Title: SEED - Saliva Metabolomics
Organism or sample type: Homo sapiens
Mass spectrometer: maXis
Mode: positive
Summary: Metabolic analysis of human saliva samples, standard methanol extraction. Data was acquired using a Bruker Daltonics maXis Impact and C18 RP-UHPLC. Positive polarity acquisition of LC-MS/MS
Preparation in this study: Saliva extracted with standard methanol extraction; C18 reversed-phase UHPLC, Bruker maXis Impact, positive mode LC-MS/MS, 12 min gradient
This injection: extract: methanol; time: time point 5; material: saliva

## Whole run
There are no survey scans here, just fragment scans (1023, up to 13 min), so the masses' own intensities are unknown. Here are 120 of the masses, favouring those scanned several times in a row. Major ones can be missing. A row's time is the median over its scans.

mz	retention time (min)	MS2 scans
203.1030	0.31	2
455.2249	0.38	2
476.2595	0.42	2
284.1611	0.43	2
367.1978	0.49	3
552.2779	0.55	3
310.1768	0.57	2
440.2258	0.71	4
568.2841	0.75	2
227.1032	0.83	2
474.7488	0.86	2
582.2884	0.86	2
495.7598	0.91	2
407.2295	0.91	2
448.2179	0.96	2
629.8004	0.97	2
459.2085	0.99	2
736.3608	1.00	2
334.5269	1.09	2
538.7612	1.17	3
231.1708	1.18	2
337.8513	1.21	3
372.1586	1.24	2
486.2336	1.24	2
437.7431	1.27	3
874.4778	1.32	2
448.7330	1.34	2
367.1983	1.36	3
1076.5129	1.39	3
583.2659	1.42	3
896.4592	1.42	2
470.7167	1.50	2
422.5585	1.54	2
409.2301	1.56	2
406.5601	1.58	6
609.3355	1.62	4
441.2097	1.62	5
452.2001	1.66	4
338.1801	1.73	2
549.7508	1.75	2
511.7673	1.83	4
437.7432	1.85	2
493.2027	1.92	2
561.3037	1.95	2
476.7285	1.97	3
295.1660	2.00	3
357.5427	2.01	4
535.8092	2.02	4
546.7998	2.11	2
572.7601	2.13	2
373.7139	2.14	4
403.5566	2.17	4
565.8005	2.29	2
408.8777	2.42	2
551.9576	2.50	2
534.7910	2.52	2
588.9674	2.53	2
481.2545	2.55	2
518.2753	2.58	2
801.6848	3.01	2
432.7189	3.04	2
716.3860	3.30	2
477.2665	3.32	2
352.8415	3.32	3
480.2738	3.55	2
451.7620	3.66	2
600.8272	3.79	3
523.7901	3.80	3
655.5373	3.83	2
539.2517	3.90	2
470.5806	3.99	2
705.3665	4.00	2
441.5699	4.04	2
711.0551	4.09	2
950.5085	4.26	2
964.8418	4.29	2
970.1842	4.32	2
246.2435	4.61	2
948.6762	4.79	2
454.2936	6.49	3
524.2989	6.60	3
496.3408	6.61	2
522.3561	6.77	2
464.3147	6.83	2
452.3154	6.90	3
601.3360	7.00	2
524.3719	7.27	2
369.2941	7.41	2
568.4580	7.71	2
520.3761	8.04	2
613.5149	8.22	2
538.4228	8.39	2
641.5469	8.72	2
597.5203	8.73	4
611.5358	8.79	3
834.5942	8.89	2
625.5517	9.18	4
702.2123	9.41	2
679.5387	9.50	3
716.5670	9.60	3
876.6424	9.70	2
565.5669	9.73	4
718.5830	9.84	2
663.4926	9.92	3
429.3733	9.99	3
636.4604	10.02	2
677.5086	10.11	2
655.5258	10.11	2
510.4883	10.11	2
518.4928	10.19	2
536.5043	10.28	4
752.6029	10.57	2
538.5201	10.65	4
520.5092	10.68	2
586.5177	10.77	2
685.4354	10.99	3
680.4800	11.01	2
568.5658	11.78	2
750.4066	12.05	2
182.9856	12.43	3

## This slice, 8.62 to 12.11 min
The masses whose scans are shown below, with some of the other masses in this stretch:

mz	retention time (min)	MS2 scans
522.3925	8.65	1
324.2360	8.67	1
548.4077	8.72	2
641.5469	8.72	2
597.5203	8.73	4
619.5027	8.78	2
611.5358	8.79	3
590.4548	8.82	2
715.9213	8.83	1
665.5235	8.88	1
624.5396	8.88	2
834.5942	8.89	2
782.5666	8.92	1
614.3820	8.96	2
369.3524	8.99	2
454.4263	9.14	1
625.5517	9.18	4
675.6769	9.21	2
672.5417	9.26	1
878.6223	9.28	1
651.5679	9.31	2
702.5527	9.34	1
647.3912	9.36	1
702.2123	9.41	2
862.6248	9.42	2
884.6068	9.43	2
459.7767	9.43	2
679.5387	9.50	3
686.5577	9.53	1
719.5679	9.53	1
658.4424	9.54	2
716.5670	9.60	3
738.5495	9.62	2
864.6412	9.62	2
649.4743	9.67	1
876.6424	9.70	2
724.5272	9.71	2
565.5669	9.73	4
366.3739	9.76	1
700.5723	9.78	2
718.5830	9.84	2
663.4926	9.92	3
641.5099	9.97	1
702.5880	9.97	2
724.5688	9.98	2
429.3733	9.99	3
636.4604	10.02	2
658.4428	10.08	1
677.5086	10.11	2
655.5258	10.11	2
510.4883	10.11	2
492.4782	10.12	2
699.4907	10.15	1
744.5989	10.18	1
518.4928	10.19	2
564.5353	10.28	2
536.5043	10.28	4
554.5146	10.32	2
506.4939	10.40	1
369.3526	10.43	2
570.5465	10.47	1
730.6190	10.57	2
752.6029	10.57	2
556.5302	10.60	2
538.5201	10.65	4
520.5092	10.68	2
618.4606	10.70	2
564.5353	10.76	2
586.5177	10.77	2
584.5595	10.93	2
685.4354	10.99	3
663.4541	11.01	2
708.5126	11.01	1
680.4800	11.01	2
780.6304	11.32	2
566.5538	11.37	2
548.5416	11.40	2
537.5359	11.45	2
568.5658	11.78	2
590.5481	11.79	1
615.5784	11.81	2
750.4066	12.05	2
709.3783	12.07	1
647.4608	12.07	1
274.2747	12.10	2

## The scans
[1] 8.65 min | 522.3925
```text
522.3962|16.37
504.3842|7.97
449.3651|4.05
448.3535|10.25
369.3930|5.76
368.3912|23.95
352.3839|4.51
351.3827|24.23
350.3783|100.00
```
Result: A weak lead: LPE O-22:1, C27H56NO6P, [M+H]+. Estimated probability 0.88.
Annotated peaks: m/z 522.3962 C27H57NO6P+ (precursor); m/z 350.3783 C24H48N+

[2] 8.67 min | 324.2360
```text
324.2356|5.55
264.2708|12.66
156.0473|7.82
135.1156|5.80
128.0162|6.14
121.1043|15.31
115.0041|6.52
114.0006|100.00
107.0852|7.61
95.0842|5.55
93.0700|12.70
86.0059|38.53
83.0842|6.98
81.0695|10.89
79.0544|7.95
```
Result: Ranked ion formulas (unconfirmed): C19H34NOS+, score 0.77. Top candidate: [M+H]+ of C19H33NOS. Under C19H34NOS+: assigned product ions: 156.0473 C7H10NOS+, 128.0162 C5H6NOS+, 114.0006 C4H4NOS+, 107.0852 C8H11+, 93.0700 C7H9+, 86.0059 C3H4NS+, 81.0695 C6H9+, 79.0544 C6H7+. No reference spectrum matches.

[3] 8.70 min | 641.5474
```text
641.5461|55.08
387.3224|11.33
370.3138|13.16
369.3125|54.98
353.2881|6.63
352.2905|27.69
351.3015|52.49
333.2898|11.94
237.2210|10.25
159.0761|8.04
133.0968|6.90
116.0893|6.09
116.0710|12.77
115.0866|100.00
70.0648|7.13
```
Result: Likely formula C37H72N2O6 ([M+H]+, ion C37H73N2O6+). Estimated probability 0.97.
Possible structures for C37H72N2O6 [M+H]+ (probability): CCCCCCCCCCCCCC(O)CC(=O)OC(CCCCCCCCCCCCC)CC(=O)NC(CCCN)C(=O)O (in silico): 0.09; CC(C)CCCCCCCCCCC(O)CC(=O)OC(CCCCCCCCCCC(C)C)CC(=O)NC(CCCN)C(=O)O (in silico): 0.04; something else: 0.87
Annotated peaks: m/z 641.5461 C37H73N2O6+ (precursor); m/z 387.3224 C21H43N2O4+; m/z 369.3125 C21H41N2O3+; m/z 351.3015 C21H39N2O2+; m/z 333.2898 C21H37N2O+; m/z 237.2210 C16H29O+; m/z 159.0761 C6H11N2O3+; m/z 133.0968 C5H13N2O2+; m/z 116.0710 C5H10NO2+; m/z 115.0866 C5H11N2O+; m/z 70.0648 C4H8N+

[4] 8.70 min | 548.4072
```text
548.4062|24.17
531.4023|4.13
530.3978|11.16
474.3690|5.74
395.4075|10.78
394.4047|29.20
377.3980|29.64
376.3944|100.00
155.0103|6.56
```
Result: Probably LPE O-24:2, C29H58NO6P, as [M+H]+. Estimated probability 0.82.
Annotated peaks: m/z 548.4062 C29H59NO6P+ (precursor); m/z 530.3978 C29H57NO5P+ loss of H2O; m/z 394.4047 C26H52NO+; m/z 376.3944 C26H50N+; m/z 155.0103 C3H8O5P+

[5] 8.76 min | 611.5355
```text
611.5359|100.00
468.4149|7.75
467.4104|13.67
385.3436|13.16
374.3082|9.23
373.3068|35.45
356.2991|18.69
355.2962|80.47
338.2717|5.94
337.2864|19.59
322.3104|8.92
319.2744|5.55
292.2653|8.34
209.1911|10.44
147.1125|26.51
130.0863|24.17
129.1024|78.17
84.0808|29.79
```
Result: Likely formula C36H70N2O5 ([M+H]+, ion C36H71N2O5+). Estimated probability 0.99. Likely class: Carboxylic acids and derivatives.
Possible structures for C36H70N2O5 [M+H]+ (probability): CCCCCCCCCCCCCCCC(=O)OC(CCCCCCCCCCC)CC(=O)NC(CCCCN)C(=O)O (in silico): 0.17; CCCCCCCCCCCCCCCC(=O)NCCCCC(NC(=O)CC(O)CCCCCCCCCCC)C(=O)O (in silico): 0.03; something else: 0.80
Annotated peaks: m/z 611.5359 C36H71N2O5+ (precursor); m/z 467.4104 C29H55O4+; m/z 385.3436 C22H45N2O3+; m/z 373.3068 C20H41N2O4+; m/z 355.2962 C20H39N2O3+; m/z 337.2864 C20H37N2O2+; m/z 322.3104 C21H40NO+; m/z 319.2744 C20H35N2O+; m/z 209.1911 C14H25O+; m/z 147.1125 C6H15N2O2+; m/z 130.0863 C6H12NO2+; m/z 129.1024 C6H13N2O+; m/z 84.0808 C5H10N+

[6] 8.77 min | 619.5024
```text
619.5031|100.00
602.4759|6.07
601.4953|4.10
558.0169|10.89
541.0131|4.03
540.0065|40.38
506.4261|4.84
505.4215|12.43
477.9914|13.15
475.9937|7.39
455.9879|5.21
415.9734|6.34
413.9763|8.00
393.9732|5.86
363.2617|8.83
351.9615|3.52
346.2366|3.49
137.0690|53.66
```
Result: Ion formula C35H68N2NaO5+; adduct and structure open. This ion alone may not settle the call.

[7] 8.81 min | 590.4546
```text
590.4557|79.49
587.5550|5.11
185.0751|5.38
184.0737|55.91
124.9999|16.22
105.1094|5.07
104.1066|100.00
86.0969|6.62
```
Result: A weak lead: LPC O-24:2, C32H64NO6P, [M+H]+. Estimated probability 0.52.
Annotated peaks: m/z 590.4557 C32H65NO6P+ (precursor); m/z 184.0737 C5H15NO4P+; m/z 124.9999 C2H6O4P+; m/z 104.1066 C5H14NO+; m/z 86.0969 C5H12N+

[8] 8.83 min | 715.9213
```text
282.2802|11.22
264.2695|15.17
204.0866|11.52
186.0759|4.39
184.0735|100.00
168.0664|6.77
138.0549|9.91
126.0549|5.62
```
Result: Fragments with one fitting formula: 168.0664 C8H10NO3+, 126.0549 C6H8NO2+. Formula: undetermined. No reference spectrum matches.

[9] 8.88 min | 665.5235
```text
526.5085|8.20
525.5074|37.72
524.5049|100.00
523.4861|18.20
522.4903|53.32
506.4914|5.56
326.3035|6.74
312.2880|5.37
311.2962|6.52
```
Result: A weak lead: PE-Cer 33:0;O3, C35H73N2O7P, [M+H]+. Estimated probability 0.57.
Annotated peaks: m/z 524.5049 C33H66NO3+; m/z 523.4861 C32H63N2O3+; m/z 522.4903 C33H64NO3+; m/z 506.4914 C33H64NO2+; m/z 311.2962 C20H39O2+

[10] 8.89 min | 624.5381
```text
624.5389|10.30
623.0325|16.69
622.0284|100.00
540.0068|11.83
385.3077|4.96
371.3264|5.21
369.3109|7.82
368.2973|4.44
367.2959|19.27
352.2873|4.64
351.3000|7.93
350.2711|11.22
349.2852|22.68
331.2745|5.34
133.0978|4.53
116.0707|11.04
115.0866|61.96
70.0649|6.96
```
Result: Fragments with one fitting formula: 116.0707 C5H10NO2+, 115.0866 C5H11N2O+, 70.0649 C4H8N+. Formula: undetermined. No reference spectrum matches.

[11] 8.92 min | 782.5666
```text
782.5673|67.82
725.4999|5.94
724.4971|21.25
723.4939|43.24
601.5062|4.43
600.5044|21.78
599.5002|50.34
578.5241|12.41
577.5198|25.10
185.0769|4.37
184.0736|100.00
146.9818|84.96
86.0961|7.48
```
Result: Ion formula C42H82NNaO8P+; adduct and structure open. Estimated probability 0.97. Likely class: Glycerophospholipids.
Annotated peaks: m/z 782.5673 C42H82NNaO8P+ (precursor); m/z 723.4939 C39H73NaO8P+ loss of C3H9N; m/z 599.5002 C37H68NaO4+; m/z 146.9818 C2H5NaO4P+; m/z 86.0961 C5H12N+

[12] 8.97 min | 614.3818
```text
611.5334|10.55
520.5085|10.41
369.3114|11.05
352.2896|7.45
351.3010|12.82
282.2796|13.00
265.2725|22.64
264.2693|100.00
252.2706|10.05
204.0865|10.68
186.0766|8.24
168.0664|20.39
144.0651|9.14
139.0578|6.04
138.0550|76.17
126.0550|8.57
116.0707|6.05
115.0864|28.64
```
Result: Fragments with one fitting formula: 168.0664 C8H10NO3+, 144.0651 C6H10NO3+, 138.0550 C7H8NO2+, 126.0550 C6H8NO2+, 116.0707 C5H10NO2+, 115.0864 C5H11N2O+. Formula: undetermined. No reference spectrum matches.

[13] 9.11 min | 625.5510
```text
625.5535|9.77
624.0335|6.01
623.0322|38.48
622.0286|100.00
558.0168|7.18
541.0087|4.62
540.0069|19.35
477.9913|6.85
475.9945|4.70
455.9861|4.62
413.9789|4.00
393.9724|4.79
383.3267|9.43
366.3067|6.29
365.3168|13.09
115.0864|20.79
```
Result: Ion formula C37H73N2O5+; adduct and structure open. Much of the strong signal is not assigned to this ion.

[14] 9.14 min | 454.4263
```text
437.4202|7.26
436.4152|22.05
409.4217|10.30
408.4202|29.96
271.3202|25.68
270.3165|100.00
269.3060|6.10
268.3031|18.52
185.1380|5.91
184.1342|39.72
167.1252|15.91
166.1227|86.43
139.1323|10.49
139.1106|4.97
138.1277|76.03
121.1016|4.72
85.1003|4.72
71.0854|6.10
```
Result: Tentatively 10-(octadecylamino)-10-oxodecanoic acid, CCCCCCCCCCCCCCCCCCNC(=O)CCCCCCCCC(=O)O or a related isomer (C28H55NO3, [M+H]+). Estimated probability 0.69.
Annotated peaks: m/z 436.4152 C28H54NO2+ loss of H2O; m/z 408.4202 C27H54NO+ loss of CH2O2; m/z 270.3165 C18H40N+; m/z 184.1342 C10H18NO2+; m/z 166.1227 C10H16NO+; m/z 138.1277 C9H16N+; m/z 121.1016 C9H13+; m/z 85.1003 C6H13+; m/z 71.0854 C5H11+

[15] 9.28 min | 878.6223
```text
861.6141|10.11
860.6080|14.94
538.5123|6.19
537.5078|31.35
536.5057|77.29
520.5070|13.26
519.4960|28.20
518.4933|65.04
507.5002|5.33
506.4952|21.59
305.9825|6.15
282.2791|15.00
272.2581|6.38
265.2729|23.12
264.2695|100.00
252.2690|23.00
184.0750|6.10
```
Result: A weak lead: Hex2Cer 34:1;O3, C46H87NO14, [M+H]+. Estimated probability 0.88.
Annotated peaks: m/z 860.6080 C46H86NO13+ loss of H2O; m/z 536.5057 C34H66NO3+; m/z 518.4933 C34H64NO2+; m/z 506.4952 C33H64NO2+; m/z 282.2791 C18H36NO+; m/z 272.2581 C16H34NO2+; m/z 264.2695 C18H34N+; m/z 252.2690 C17H34N+; m/z 184.0750 C12H10NO+

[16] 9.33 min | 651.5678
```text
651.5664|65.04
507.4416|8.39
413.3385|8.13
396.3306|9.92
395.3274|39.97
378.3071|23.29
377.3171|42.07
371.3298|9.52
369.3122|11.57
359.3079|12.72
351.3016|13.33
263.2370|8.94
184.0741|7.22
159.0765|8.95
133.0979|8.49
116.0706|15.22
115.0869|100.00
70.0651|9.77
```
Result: Likely formula C39H74N2O5 ([M+H]+, ion C39H75N2O5+). Estimated probability 0.98. Likely class: Carboxylic acids and derivatives.
Possible structures for C39H74N2O5 [M+H]+ (probability): CCCCCCCCC=CC(CCCCCCC(=O)NC(CCCN)C(=O)O)OC(=O)CCCCCCCCCCCCCCC: 0.15; CCCCCCCCC=CCCCCCCCC(=O)OC(CCCCCCCC)CCCCCCC(=O)NC(CCCN)C(=O)O: 0.13; CCCCCCCCC=CCCCCCC(CC(=O)NC(CCCN)C(=O)O)OC(=O)CCCCCCCCCCCCCCC (in silico): 0.06; something else: 0.66
Annotated peaks: m/z 651.5664 C39H75N2O5+ (precursor); m/z 507.4416 C32H59O4+; m/z 413.3385 C23H45N2O4+; m/z 395.3274 C23H43N2O3+; m/z 377.3171 C23H41N2O2+; m/z 369.3122 C21H41N2O3+; m/z 351.3016 C21H39N2O2+; m/z 263.2370 C18H31O+; m/z 159.0765 C6H11N2O3+; m/z 133.0979 C5H13N2O2+; m/z 116.0706 C5H10NO2+; m/z 115.0869 C5H11N2O+; m/z 70.0651 C4H8N+

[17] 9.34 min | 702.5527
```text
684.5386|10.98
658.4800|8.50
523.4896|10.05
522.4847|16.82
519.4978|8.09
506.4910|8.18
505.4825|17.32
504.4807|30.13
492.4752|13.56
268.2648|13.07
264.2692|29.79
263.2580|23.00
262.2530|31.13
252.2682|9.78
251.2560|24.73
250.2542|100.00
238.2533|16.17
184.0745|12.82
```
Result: Probably HexCer 33:1;O3, C39H75NO9, as [M+H]+. A better scan would help confirm this. Estimated probability 0.71.
Annotated peaks: m/z 684.5386 C39H74NO8+ loss of H2O; m/z 523.4896 C37H63O+; m/z 268.2648 C17H34NO+; m/z 264.2692 C18H34N+; m/z 262.2530 C18H32N+; m/z 252.2682 C17H34N+; m/z 250.2542 C17H32N+; m/z 238.2533 C16H32N+

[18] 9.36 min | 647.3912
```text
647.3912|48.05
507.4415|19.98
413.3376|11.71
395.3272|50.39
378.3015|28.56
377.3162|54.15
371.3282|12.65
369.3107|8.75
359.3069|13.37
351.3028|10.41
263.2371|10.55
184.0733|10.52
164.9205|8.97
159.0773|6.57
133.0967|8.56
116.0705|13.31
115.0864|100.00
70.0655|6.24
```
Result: Tentative composition C35H55N2O9+. Estimated probability 0.56.
Annotated peaks: m/z 647.3912 C35H55N2O9+ (precursor); m/z 413.3376 C23H45N2O4+; m/z 395.3272 C23H43N2O3+; m/z 378.3015 C23H40NO3+; m/z 377.3162 C23H41N2O2+; m/z 371.3282 C21H43N2O3+; m/z 369.3107 C21H41N2O3+; m/z 359.3069 C23H39N2O+; m/z 263.2371 C18H31O+; m/z 159.0773 C6H11N2O3+; m/z 133.0967 C5H13N2O2+; m/z 116.0705 C5H10NO2+; m/z 115.0864 C5H11N2O+; m/z 70.0655 C4H8N+

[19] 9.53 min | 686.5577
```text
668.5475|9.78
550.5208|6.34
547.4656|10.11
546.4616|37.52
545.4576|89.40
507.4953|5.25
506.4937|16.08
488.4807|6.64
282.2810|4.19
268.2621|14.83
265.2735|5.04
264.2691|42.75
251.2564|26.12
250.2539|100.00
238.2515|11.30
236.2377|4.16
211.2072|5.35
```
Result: [M+H]+ of HexCer 33:1;O2, C39H75NO8 (rule-based lipid annotation).
Annotated peaks: m/z 668.5475 C39H74NO7+ loss of H2O; m/z 550.5208 C35H68NO3+; m/z 506.4937 C33H64NO2+; m/z 264.2691 C18H34N+; m/z 250.2539 C17H32N+; m/z 236.2377 C16H30N+

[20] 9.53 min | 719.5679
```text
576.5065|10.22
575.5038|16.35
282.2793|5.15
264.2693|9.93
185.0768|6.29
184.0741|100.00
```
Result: Likely formula C39H79N2O7P ([M+H]+, ion C39H80N2O7P+). Estimated probability 0.76.
Annotated peaks: m/z 575.5038 C37H67O4+; m/z 282.2793 C18H36NO+; m/z 264.2693 C18H34N+; m/z 184.0741 C5H15NO4P+

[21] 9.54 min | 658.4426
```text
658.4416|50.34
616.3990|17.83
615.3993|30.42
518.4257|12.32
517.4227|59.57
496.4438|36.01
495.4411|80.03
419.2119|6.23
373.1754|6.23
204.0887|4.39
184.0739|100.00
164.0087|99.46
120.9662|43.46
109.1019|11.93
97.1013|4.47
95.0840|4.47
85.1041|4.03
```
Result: Ion formula C33H66NNaO8P+; adduct and structure open. Estimated probability 0.99. Likely class: Glycerophospholipids.
Annotated peaks: m/z 658.4416 C33H66NNaO8P+ (precursor); m/z 615.3993 C31H61NaO8P+ loss of C2H5N; m/z 517.4227 C31H58NaO4+; m/z 373.1754 C16H31NaO6P+; m/z 164.0087 C2H8NNaO4P+; m/z 109.1019 C8H13+; m/z 97.1013 C7H13+

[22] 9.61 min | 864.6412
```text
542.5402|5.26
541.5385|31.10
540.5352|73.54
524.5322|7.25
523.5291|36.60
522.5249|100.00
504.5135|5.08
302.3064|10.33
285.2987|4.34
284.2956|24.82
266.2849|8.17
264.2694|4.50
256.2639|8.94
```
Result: A weak lead: Hex2Cer 34:0;O2, C46H89NO13, [M+H]+. Estimated probability 0.63.
Annotated peaks: m/z 540.5352 C34H70NO3+; m/z 522.5249 C34H68NO2+; m/z 504.5135 C34H66NO+; m/z 302.3064 C18H40NO2+; m/z 284.2956 C18H38NO+; m/z 266.2849 C18H36N+; m/z 264.2694 C18H34N+; m/z 256.2639 C16H34NO+

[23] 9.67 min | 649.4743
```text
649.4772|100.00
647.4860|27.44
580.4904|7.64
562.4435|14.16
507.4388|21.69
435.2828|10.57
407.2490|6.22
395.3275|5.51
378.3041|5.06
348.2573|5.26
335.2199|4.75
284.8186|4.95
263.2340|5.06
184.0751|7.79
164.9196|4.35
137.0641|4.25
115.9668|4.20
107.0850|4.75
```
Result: Tentative composition C35H66N2NaO7+. A better scan would help confirm this. Estimated probability 0.70.
Possible structures for C35H66N2O7 [M+Na]+ (probability): NAGlySer 14:0/16:0, CCCCCCCCCCCCCC(=O)OC(CCCCCCCC)CCCCCCC(=O)NCC(=O)NC(CO)C(=O)O: 0.10; CC(C)CCCCCCCCCCC(=O)OC(CCCCCCCCCCC(C)C)CC(=O)NCC(=O)NC(CO)C(=O)O (in silico): 0.05; CCCCCCCCCCCCCC(=O)OC(CCCCCCCCCCCCC)CC(=O)NCC(=O)NC(CO)C(=O)O (in silico): 0.03; something else: 0.82
Annotated peaks: m/z 649.4772 C35H66N2NaO7+ (precursor); m/z 562.4435 C32H61NNaO5+ loss of C3H5NO2; m/z 435.2828 C22H40N2NaO5+; m/z 348.2573 C24H32N2+•; m/z 335.2199 C18H32NaO4+; m/z 184.0751 C12H10NO+; m/z 107.0850 C8H11+

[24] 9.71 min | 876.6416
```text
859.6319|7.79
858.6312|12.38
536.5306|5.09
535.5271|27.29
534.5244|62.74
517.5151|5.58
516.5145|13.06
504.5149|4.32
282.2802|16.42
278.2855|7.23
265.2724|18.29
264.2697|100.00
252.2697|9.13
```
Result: A weak lead: Hex2Cer 35:1;O2, C47H89NO13, [M+H]+. Estimated probability 0.68.
Annotated peaks: m/z 858.6312 C47H88NO12+ loss of H2O; m/z 534.5244 C35H68NO2+; m/z 516.5145 C35H66NO+; m/z 504.5149 C34H66NO+; m/z 282.2802 C18H36NO+; m/z 278.2855 C19H36N+; m/z 264.2697 C18H34N+; m/z 252.2697 C17H34N+

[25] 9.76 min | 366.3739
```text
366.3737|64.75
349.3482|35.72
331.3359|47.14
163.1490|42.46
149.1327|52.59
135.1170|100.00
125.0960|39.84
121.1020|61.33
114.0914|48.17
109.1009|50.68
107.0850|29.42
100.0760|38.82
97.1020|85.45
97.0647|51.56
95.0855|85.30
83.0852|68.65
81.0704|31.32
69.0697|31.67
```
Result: A weak lead: FA 24:1 amide, C24H47NO, [M+H]+. Estimated probability 0.54.
Annotated peaks: m/z 366.3737 C24H48NO+ (precursor); m/z 349.3482 C24H45O+ loss of NH3; m/z 331.3359 C24H43+ loss of H2O + NH3; m/z 163.1490 C12H19+; m/z 149.1327 C11H17+; m/z 135.1170 C10H15+; m/z 125.0960 C8H13O+; m/z 121.1020 C9H13+; m/z 114.0914 C6H12NO+; m/z 109.1009 C8H13+; m/z 107.0850 C8H11+; m/z 100.0760 C5H10NO+; m/z 97.1020 C7H13+; m/z 97.0647 C6H9O+; m/z 95.0855 C7H11+; m/z 83.0852 C6H11+; m/z 81.0704 C6H9+; m/z 69.0697 C5H9+

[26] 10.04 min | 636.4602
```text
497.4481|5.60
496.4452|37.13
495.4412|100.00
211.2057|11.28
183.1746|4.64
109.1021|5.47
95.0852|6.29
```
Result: PE 28:0, C33H66NO8P, [M+H]+; phosphatidylethanolamine by its class-specific fragments.
Annotated peaks: m/z 495.4412 C31H59O4+; m/z 211.2057 C14H27O+; m/z 183.1746 C12H23O+; m/z 109.1021 C8H13+; m/z 95.0852 C7H11+

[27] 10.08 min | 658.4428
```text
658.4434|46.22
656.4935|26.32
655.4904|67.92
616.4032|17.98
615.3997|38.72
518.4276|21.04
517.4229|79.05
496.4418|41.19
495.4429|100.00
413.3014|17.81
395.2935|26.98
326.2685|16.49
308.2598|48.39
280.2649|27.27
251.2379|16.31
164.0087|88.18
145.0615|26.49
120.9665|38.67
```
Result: Elutes with scan 26, and the two masses fit one molecule, C33H66NO8P, as [M+H]+ there and [M+Na]+ here. So this ion is probably C33H66NNaO8P+.
Annotated peaks: m/z 658.4434 C33H66NNaO8P+ (precursor); m/z 615.3997 C31H61NaO8P+ loss of C2H5N; m/z 517.4229 C31H58NaO4+; m/z 495.4429 C31H59O4+; m/z 413.3014 C20H46O6P+; m/z 395.2935 C20H44O5P+; m/z 326.2685 C19H36NO3+; m/z 308.2598 C19H34NO2+; m/z 280.2649 C18H34NO+; m/z 251.2379 C17H31O+; m/z 164.0087 C2H8NNaO4P+

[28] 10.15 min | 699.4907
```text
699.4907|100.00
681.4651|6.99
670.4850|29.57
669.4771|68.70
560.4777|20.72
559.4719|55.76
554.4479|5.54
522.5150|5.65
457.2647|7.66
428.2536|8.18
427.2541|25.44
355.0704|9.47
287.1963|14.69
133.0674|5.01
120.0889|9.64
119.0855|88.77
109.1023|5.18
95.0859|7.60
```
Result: Fragments with one fitting formula: 119.0855 C9H11+, 95.0859 C7H11+. Formula: undetermined. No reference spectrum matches.

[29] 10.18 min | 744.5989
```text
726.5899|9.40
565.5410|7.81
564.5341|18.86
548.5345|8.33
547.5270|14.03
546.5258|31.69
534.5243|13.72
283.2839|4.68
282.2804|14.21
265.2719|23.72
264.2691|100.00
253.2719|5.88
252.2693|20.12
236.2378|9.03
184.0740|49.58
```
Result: Formula C42H81NO9 ([M+H]+), rings plus double bonds: 3. No structure assigned.
Annotated peaks: m/z 726.5899 C42H80NO8+ loss of H2O; m/z 564.5341 C36H70NO3+; m/z 546.5258 C36H68NO2+; m/z 534.5243 C35H68NO2+; m/z 282.2804 C18H36NO+; m/z 264.2691 C18H34N+; m/z 252.2693 C17H34N+; m/z 236.2378 C16H30N+

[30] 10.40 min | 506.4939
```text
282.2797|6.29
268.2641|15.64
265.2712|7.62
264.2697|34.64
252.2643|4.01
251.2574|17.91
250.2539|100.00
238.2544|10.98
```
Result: Fragments are those of a ceramide. Mass fits Cer 33:1;O2, C33H65NO3, as [M+H-H2O]+.
Annotated peaks: m/z 282.2797 C18H36NO+; m/z 268.2641 C17H34NO+; m/z 264.2697 C18H34N+; m/z 250.2539 C17H32N+

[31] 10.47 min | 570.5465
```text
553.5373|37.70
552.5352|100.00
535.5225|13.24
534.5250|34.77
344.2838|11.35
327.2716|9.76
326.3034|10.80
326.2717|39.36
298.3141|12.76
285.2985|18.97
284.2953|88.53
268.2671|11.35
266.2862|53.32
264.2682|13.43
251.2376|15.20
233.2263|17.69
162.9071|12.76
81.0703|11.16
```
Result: Likely formula C35H71NO4 ([M+H]+, ion C35H72NO4+). Estimated probability 0.97. Likely class: Sphingolipids.
Annotated peaks: m/z 552.5352 C35H70NO3+ loss of H2O; m/z 534.5250 C35H68NO2+ loss of 2 H2O; m/z 284.2953 C18H38NO+; m/z 264.2682 C18H34N+; m/z 251.2376 C17H31O+; m/z 233.2263 C17H29+; m/z 81.0703 C6H9+

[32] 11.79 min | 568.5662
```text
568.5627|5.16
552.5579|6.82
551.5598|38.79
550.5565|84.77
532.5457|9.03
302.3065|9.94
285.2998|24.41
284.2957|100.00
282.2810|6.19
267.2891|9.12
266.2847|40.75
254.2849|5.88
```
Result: C36H73NO3, [M+H]+: Cer 36:0;O2 or an isomer (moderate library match). (ceramide).
Annotated peaks: m/z 568.5627 C36H74NO3+ (precursor); m/z 550.5565 C36H72NO2+ loss of H2O; m/z 532.5457 C36H70NO+ loss of 2 H2O; m/z 302.3065 C18H40NO2+; m/z 284.2957 C18H38NO+; m/z 266.2847 C18H36N+

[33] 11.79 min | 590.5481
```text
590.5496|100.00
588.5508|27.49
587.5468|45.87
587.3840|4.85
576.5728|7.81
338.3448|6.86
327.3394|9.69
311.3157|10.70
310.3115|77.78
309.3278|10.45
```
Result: Comes out with scan 32, and together they fit one molecule, C36H73NO3, as [M+H]+ there and [M+Na]+ here. That would make the ion C36H73NNaO3+.

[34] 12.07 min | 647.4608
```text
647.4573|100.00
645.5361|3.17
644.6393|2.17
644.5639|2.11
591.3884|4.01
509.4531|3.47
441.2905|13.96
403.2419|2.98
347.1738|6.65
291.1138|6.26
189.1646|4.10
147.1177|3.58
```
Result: Likely formula C42H63O3P ([M+H]+, ion C42H64O3P+). Estimated probability 0.95.
Possible structures for C42H63O3P [M+H]+ (probability): Irgafos 168, CC(C)(C)c1ccc(OP(Oc2ccc(C(C)(C)C)cc2C(C)(C)C)Oc2ccc(C(C)(C)C)cc2C(C)(C)C)c(C(C)(C)C)c1: 0.27; tris(3,5-ditert-butylphenyl) phosphite, CC(C)(C)c1cc(OP(Oc2cc(C(C)(C)C)cc(C(C)(C)C)c2)Oc2cc(C(C)(C)C)cc(C(C)(C)C)c2)cc(C(C)(C)C)c1: 0.06; something else: 0.67
Annotated peaks: m/z 647.4573 C42H64O3P+ (precursor); m/z 403.2419 C24H36O3P+; m/z 291.1138 C16H20O3P+; m/z 189.1646 C14H21+; m/z 147.1177 C11H15+

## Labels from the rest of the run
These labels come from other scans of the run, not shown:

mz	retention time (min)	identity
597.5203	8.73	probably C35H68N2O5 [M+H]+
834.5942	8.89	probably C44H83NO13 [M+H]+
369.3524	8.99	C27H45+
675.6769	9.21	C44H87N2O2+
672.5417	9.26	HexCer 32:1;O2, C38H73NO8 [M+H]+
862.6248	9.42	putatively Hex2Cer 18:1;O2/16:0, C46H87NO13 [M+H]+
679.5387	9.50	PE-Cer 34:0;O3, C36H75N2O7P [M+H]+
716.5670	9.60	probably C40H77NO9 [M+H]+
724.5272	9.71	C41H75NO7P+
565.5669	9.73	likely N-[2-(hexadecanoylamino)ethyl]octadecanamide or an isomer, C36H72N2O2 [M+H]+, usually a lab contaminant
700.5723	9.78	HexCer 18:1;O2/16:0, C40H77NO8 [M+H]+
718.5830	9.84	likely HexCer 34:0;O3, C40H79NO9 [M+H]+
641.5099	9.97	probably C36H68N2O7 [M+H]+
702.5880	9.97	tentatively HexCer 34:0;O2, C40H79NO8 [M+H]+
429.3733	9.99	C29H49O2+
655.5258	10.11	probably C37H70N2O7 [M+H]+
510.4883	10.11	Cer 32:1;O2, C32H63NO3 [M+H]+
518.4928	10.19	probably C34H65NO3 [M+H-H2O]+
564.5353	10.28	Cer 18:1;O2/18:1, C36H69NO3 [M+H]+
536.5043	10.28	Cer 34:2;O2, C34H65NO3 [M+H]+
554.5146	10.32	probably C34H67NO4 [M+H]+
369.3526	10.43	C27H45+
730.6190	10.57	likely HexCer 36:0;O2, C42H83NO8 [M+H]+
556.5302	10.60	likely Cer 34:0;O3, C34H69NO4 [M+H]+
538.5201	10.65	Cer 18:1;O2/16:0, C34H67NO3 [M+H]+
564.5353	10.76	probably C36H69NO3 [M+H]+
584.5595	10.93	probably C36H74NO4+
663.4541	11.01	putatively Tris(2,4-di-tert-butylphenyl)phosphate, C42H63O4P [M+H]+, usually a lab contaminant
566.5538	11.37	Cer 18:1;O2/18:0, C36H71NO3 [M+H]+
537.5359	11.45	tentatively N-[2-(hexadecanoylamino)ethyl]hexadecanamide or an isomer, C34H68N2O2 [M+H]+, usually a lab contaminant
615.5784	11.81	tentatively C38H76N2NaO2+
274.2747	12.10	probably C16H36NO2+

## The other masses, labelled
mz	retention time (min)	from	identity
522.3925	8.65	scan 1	tentatively LPE O-22:1, C27H56NO6P [M+H]+
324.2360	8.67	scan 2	unknown
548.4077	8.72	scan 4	likely LPE O-24:2, C29H58NO6P [M+H]+
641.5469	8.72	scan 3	probably C37H72N2O6 [M+H]+
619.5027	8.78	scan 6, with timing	probably [M+Na]+ of the molecule that gives 597.5203 (C35H68N2O5)
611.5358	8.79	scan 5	probably C36H70N2O5 [M+H]+
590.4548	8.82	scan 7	tentatively LPC O-24:2, C32H64NO6P [M+H]+
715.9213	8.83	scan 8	unknown
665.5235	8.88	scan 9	tentatively PE-Cer 33:0;O3, C35H73N2O7P [M+H]+
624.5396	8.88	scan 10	unknown
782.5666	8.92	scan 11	C42H82NNaO8P+
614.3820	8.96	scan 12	unknown
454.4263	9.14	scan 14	tentatively 10-(octadecylamino)-10-oxodecanoic acid or an isomer, C28H55NO3 [M+H]+, usually a lab contaminant
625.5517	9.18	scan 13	probably C37H73N2O5+ (the spectrum may be mixed)
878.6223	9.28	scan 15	tentatively Hex2Cer 34:1;O3, C46H87NO14 [M+H]+
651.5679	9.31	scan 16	probably C39H74N2O5 [M+H]+
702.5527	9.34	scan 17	likely HexCer 33:1;O3, C39H75NO9 [M+H]+
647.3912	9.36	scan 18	tentatively C35H55N2O9+
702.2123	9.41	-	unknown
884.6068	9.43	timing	probably [M+Na]+ of the molecule that gives 862.6248 (putatively Hex2Cer 18:1;O2/16:0)
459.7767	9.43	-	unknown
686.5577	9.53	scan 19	HexCer 33:1;O2, C39H75NO8 [M+H]+
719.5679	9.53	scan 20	probably C39H79N2O7P [M+H]+
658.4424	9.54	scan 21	C33H66NNaO8P+
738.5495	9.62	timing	probably [M+Na]+ of the molecule that gives 716.5670 (C40H77NO9)
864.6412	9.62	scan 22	tentatively Hex2Cer 34:0;O2, C46H89NO13 [M+H]+
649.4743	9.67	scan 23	tentatively C35H66N2NaO7+
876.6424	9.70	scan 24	tentatively Hex2Cer 35:1;O2, C47H89NO13 [M+H]+
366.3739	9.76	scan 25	tentatively FA 24:1 amide, C24H47NO [M+H]+, usually a lab contaminant
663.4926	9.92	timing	probably [M+Na]+ of the molecule that gives 641.5099 (C36H68N2O7)
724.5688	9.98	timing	probably [M+Na]+ of the molecule that gives 702.5880 (tentatively HexCer 34:0;O2)
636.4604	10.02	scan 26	PE 28:0, C33H66NO8P [M+H]+
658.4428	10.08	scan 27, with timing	probably [M+Na]+ of the molecule that gives 636.4604 (PE 28:0)
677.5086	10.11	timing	probably [M+Na]+ of the molecule that gives 655.5258 (C37H70N2O7)
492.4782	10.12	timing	probably [M+H-H2O]+ of the molecule that gives 510.4883 (Cer 32:1;O2)
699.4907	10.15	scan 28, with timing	probably [M+2Na-H]+ of the molecule that gives 655.5258 (C37H70N2O7)
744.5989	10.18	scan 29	probably C42H81NO9 [M+H]+
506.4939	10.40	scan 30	Cer 33:1;O2, C33H65NO3 [M+H-H2O]+
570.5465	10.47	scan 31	probably C35H71NO4 [M+H]+
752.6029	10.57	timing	probably [M+Na]+ of the molecule that gives 730.6190 (likely HexCer 36:0;O2)
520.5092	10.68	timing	probably [M+H-H2O]+ of the molecule that gives 538.5201 (Cer 18:1;O2/16:0)
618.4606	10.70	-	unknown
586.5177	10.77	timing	probably [M+Na]+ of the molecule that gives 564.5353 (C36H69NO3)
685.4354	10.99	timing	probably [M+Na]+ of the molecule that gives 663.4541 (putatively Tris(2,4-di-tert-butylphenyl)phosphate), usually a lab contaminant
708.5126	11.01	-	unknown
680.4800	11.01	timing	probably [M+NH4]+ of the molecule that gives 663.4541 (putatively Tris(2,4-di-tert-butylphenyl)phosphate), usually a lab contaminant
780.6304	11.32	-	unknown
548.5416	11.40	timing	probably [M+H-H2O]+ of the molecule that gives 566.5538 (Cer 18:1;O2/18:0)
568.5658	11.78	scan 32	tentatively Cer 36:0;O2 or an isomer, C36H73NO3 [M+H]+
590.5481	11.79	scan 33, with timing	probably [M+Na]+ of the molecule that gives 568.5658 (tentatively Cer 36:0;O2 or an isomer)
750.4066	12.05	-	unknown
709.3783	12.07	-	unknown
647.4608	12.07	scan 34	probably C42H63O3P [M+H]+

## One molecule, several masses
- At 8.73 min, 2 masses probably come from one molecule, C35H68N2O5: 597.5203 [M+H]+ and 619.5027 [M+Na]+.
- At 9.42 min, 2 masses probably come from one molecule, putatively Hex2Cer 18:1;O2/16:0 (C46H87NO13): 862.6248 [M+H]+ and 884.6068 [M+Na]+.
- At 9.60 min, 2 masses probably come from one molecule, C40H77NO9: 716.5670 [M+H]+ and 738.5495 [M+Na]+.
- At 9.97 min, 2 masses probably come from one molecule, C36H68N2O7: 641.5099 [M+H]+ and 663.4926 [M+Na]+.
- At 9.97 min, 2 masses probably come from one molecule, tentatively HexCer 34:0;O2 (C40H79NO8): 702.5880 [M+H]+ and 724.5688 [M+Na]+.
- At 10.02 min, 2 masses probably come from one molecule, PE 28:0 (C33H66NO8P): 636.4604 [M+H]+ and 658.4428 [M+Na]+.
- At 10.11 min, 3 masses probably come from one molecule, C37H70N2O7: 655.5258 [M+H]+, 677.5086 [M+Na]+ and 699.4907 [M+2Na-H]+.
- At 10.11 min, 2 masses probably come from one molecule, Cer 32:1;O2 (C32H63NO3): 510.4883 [M+H]+ and 492.4782 [M+H-H2O]+.
- At 10.57 min, 2 masses probably come from one molecule, likely HexCer 36:0;O2 (C42H83NO8): 730.6190 [M+H]+ and 752.6029 [M+Na]+.
- At 10.65 min, 2 masses probably come from one molecule, Cer 18:1;O2/16:0 (C34H67NO3): 538.5201 [M+H]+ and 520.5092 [M+H-H2O]+.
- At 10.76 min, 2 masses probably come from one molecule, C36H69NO3: 564.5353 [M+H]+ and 586.5177 [M+Na]+.
- At 11.01 min, 3 masses probably come from one molecule, putatively Tris(2,4-di-tert-butylphenyl)phosphate (C42H63O4P), usually a lab contaminant: 663.4541 [M+H]+, 685.4354 [M+Na]+ and 680.4800 [M+NH4]+.
- At 11.37 min, 2 masses probably come from one molecule, Cer 18:1;O2/18:0 (C36H71NO3): 566.5538 [M+H]+ and 548.5416 [M+H-H2O]+.
- At 11.78 min, 2 masses probably come from one molecule, tentatively Cer 36:0;O2 or an isomer (C36H73NO3): 568.5658 [M+H]+ and 590.5481 [M+Na]+.